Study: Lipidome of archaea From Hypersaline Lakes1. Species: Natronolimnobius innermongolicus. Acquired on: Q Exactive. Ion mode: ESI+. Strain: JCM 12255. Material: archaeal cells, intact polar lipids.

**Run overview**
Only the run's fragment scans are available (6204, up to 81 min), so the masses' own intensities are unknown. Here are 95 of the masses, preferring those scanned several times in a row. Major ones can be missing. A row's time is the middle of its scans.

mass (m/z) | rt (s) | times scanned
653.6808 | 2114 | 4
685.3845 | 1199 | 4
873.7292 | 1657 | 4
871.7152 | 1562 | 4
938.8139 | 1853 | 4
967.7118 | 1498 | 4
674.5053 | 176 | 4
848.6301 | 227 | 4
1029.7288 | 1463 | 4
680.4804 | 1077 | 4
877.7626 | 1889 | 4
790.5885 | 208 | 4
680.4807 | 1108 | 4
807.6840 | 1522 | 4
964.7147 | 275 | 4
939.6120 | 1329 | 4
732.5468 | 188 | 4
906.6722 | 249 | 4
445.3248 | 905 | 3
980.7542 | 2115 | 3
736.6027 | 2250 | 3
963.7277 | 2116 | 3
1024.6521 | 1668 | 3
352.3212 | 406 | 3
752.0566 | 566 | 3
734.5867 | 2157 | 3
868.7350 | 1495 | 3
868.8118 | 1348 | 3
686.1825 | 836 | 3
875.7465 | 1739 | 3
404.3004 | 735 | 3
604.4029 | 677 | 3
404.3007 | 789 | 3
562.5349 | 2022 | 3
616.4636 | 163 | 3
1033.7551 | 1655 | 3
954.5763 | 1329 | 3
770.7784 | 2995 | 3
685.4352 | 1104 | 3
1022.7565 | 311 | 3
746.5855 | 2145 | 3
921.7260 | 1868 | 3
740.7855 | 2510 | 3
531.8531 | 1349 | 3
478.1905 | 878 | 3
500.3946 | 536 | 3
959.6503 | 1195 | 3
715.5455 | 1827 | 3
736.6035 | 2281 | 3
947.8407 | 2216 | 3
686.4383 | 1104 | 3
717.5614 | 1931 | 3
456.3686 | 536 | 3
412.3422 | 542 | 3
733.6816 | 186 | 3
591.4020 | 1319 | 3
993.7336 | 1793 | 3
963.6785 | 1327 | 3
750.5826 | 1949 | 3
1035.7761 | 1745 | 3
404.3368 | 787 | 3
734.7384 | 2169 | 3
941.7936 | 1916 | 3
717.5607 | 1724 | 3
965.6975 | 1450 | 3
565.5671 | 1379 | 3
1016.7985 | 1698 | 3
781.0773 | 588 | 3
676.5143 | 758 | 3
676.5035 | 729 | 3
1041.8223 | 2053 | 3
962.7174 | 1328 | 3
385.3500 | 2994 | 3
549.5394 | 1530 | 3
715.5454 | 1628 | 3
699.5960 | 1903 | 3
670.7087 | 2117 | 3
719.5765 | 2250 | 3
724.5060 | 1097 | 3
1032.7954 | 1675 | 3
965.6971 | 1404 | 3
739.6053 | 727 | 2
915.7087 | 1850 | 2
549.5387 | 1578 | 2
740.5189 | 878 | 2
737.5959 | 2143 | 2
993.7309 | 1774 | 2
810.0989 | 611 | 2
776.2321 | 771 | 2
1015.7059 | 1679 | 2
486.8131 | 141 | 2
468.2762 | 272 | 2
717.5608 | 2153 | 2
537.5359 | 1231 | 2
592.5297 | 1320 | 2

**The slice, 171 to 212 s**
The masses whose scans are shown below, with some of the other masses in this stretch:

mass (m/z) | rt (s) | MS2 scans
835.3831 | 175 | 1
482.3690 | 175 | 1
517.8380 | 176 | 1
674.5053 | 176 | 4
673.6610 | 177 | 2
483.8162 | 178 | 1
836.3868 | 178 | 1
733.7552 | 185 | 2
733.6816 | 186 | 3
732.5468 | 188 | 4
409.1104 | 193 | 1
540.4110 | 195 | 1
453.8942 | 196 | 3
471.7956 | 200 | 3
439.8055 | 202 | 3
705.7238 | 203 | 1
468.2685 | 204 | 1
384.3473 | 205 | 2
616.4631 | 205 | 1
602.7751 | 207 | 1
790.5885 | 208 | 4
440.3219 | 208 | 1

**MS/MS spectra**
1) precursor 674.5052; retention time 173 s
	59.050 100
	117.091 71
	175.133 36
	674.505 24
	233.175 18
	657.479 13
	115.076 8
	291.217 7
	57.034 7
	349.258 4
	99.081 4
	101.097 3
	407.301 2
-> [M+NH4]+ of C33H68O12, probably PPG (11), CC(O)COC(C)COC(C)COC(C)COC(C)COC(C)COC(C)COC(C)COC(C)COC(C)COC(C)CO. (p = 0.72).
Candidates for C33H68O12 [M+NH4]+, with the chance of each: PPG (11), CC(O)COC(C)COC(C)COC(C)COC(C)COC(C)COC(C)COC(C)COC(C)COC(C)COC(C)CO (0.72) | none of these (0.28)

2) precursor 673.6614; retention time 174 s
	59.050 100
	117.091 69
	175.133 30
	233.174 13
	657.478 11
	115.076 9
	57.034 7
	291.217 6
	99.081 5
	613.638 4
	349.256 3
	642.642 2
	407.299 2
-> Small ions: 117.091 C6H13O2+, 115.076 C6H11O2+.

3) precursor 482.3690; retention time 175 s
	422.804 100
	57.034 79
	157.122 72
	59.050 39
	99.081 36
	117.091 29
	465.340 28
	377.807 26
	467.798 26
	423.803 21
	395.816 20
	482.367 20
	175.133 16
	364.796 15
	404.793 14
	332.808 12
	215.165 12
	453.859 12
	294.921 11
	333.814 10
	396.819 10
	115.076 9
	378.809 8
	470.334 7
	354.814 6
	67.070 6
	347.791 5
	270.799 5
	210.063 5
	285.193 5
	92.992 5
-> Small ions: 117.091 C6H13O2+, 115.076 C6H11O2+, 99.081 C6H11O+.

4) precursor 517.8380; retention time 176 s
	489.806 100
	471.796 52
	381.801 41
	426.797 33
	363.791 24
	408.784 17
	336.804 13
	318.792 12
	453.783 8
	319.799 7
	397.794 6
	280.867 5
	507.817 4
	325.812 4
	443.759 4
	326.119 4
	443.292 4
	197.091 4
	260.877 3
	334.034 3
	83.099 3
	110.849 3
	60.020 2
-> Reads as inorganic or metal-containing ion. (p = 0.80)

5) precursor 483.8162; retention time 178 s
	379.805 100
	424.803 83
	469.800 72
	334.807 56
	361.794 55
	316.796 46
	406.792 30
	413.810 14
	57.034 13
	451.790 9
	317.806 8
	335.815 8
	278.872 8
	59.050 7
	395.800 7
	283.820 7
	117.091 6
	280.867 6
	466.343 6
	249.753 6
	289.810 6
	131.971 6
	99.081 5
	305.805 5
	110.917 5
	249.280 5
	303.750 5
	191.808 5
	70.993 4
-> Reads as inorganic or metal-containing ion. (p = 0.80)

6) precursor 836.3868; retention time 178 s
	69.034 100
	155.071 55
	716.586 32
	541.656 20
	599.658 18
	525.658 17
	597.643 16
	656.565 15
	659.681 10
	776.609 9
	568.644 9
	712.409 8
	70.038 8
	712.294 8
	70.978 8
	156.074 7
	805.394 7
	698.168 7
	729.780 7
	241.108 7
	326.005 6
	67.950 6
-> Ion formula probably C45H58NO14+. (p = 0.76)

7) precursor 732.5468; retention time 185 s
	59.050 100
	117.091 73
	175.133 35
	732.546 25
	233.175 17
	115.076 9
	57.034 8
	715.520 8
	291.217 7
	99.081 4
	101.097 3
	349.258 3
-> [M+NH4]+ of C36H74O13; best candidate, uncertain: PPG (12), CC(O)COC(C)COC(C)COC(C)COC(C)COC(C)COC(C)COC(C)COC(C)COC(C)COC(C)COC(C)CO. (p = 0.67).
Candidates for C36H74O13 [M+NH4]+, with the chance of each: PPG (12), CC(O)COC(C)COC(C)COC(C)COC(C)COC(C)COC(C)COC(C)COC(C)COC(C)COC(C)COC(C)CO (0.67) | none of these (0.33)

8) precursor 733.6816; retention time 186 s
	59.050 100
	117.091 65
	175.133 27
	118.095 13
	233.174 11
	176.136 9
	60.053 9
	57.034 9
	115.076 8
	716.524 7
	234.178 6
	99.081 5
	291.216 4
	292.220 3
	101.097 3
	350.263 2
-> Small ions: 117.091 C6H13O2+, 115.076 C6H11O2+.

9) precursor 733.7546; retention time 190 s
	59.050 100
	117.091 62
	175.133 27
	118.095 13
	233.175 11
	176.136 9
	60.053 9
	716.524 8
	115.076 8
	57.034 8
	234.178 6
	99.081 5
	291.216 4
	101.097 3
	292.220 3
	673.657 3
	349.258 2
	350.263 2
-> Small ions: 117.091 C6H13O2+, 115.076 C6H11O2+.

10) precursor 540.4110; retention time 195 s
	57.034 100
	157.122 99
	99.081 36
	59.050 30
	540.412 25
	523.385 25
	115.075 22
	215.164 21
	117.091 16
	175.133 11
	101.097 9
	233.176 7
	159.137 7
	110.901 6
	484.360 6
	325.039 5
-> C27H58NO9+; most likely C27H54O9 as [M+NH4]+. No structure assigned. (p = 0.80).
Candidates for C27H54O9 [M+NH4]+, with the chance of each: C=CCOCC(C)OCC(C)OCC(C)OCC(C)OCC(C)OCC(C)OCC(C)OCC(C)O (in silico) (0.09) | C=CCOC(C)COC(C)COC(C)COC(C)COC(C)COC(C)COC(C)COC(C)CO (in silico) (0.06) | CCC(C)(C)C(=O)OCCCOCCCOCCCOCCCOCCCOCCCOCCCO (0.04) | none of these (0.81)

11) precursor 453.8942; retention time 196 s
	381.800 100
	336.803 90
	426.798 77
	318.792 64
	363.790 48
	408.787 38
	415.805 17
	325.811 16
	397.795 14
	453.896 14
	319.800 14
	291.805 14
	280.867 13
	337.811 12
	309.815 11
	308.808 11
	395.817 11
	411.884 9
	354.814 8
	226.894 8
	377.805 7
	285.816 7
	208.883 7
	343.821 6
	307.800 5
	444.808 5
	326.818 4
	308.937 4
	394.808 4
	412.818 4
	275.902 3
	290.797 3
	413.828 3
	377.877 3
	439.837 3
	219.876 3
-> Reads as inorganic or metal-containing ion. (p = 0.80)

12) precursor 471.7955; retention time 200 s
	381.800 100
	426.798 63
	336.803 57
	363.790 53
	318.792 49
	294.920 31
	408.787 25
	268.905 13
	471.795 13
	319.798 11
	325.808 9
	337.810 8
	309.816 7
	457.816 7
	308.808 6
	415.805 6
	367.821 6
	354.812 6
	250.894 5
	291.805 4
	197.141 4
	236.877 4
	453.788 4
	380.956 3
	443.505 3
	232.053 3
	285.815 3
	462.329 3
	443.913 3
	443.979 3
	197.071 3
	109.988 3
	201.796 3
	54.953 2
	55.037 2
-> Reads as inorganic or metal-containing ion. (p = 0.80)

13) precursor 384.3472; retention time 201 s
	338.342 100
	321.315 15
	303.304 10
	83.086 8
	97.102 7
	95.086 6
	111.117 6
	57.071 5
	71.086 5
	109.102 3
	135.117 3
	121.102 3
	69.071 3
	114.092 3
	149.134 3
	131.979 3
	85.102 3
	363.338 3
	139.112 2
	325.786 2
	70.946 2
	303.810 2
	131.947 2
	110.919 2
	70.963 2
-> The ion is C23H46NO3+.

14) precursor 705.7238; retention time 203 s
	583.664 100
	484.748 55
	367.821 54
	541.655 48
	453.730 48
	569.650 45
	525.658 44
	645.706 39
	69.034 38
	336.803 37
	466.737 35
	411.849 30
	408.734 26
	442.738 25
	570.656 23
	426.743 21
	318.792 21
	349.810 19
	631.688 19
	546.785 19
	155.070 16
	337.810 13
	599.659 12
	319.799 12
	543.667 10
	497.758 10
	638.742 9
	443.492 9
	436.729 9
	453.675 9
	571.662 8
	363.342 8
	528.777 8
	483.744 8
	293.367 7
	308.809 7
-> Neutral losses: C2H4O2 to 645.706. Small ions: 69.034 C4H5O+.

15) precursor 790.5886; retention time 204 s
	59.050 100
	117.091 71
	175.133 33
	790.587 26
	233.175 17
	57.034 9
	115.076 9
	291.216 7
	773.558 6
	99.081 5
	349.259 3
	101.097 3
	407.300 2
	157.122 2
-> [M+NH4]+ of C39H80O14; best candidate, uncertain: CC(O)COC(C)COC(C)COC(C)COC(C)COC(C)COC(C)COC(C)COC(C)COC(C)COC(C)COC(C)COC(C)CO. (p = 0.59).
Candidates for C39H80O14 [M+NH4]+, with the chance of each: CC(O)COC(C)COC(C)COC(C)COC(C)COC(C)COC(C)COC(C)COC(C)COC(C)COC(C)COC(C)COC(C)CO (0.59) | none of these (0.41)

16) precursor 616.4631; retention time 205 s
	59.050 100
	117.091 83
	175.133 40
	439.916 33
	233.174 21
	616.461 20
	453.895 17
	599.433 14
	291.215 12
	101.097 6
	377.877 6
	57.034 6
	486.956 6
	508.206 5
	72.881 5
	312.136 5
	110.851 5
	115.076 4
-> [M+NH4]+ of C30H62O11; a weak lead is PPG (10), CC(O)COC(C)COC(C)COC(C)COC(C)COC(C)COC(C)COC(C)COC(C)COC(C)CO or something close to it. This spectrum alone may not be enough to confirm it. (p = 0.51).
Candidates for C30H62O11 [M+NH4]+, with the chance of each: PPG (10), CC(O)COC(C)COC(C)COC(C)COC(C)COC(C)COC(C)COC(C)COC(C)COC(C)CO (0.32) | none of these (0.68)

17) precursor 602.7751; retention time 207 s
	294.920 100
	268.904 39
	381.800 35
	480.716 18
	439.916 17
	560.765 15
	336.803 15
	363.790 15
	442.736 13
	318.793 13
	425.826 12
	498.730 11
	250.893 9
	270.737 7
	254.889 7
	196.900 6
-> Reads as inorganic or metal-containing ion. (p = 0.65)

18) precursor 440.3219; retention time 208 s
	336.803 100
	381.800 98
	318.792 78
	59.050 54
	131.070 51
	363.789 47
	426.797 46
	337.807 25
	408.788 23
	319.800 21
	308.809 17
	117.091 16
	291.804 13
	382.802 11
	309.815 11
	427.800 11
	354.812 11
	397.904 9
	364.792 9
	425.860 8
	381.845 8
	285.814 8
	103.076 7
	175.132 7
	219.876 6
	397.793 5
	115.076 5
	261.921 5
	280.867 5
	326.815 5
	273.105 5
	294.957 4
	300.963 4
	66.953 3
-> Ion formula probably C21H46NO8+. This spectrum alone may not be enough to confirm it. Much of the strong signal is not assigned to this ion.

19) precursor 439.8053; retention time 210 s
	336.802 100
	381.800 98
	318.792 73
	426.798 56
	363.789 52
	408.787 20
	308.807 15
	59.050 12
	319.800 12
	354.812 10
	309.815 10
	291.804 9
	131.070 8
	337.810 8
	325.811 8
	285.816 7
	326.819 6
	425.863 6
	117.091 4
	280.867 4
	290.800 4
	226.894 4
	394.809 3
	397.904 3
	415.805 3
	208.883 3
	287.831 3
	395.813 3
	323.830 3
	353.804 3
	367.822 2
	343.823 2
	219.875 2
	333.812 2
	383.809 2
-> Reads as inorganic or metal-containing ion. (p = 0.80)

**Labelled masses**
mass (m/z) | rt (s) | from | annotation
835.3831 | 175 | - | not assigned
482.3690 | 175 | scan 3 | not assigned
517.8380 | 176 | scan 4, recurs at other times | probably an inorganic or metal-containing ion (perhaps background, or a peak's tail)
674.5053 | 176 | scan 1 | likely PPG (11), C33H68O12 [M+NH4]+, usually a lab contaminant
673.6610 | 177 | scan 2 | not assigned
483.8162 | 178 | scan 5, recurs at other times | probably an inorganic or metal-containing ion (perhaps background, or a peak's tail)
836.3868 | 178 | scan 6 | tentatively C45H58NO14+
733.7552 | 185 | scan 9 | not assigned
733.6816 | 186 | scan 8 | not assigned
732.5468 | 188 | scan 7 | tentatively PPG (12), C36H74O13 [M+NH4]+, usually a lab contaminant
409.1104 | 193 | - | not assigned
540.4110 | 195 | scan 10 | probably C27H54O9 [M+NH4]+
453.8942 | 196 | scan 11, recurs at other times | probably an inorganic or metal-containing ion (perhaps background, or a peak's tail)
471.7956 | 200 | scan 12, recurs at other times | probably an inorganic or metal-containing ion (perhaps background, or a peak's tail)
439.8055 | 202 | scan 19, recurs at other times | probably an inorganic or metal-containing ion (perhaps background, or a peak's tail)
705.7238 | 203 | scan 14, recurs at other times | not assigned (perhaps background, or a peak's tail)
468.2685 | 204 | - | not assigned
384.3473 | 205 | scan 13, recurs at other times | probably C23H46NO3+ (perhaps background, or a peak's tail)
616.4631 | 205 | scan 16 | tentatively PPG (10) or an isomer, C30H62O11 [M+NH4]+, usually a lab contaminant
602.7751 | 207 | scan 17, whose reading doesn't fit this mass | not assigned
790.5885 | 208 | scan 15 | tentatively CC(O)COC(C)COC(C)COC(C)COC(C)COC(C)COC(C)COC(C)COC(C)COC(C)COC(C)COC(C)COC(C)CO, C39H80O14 [M+NH4]+, usually a lab contaminant
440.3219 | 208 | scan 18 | tentatively C21H46NO8+ (the spectrum may be mixed)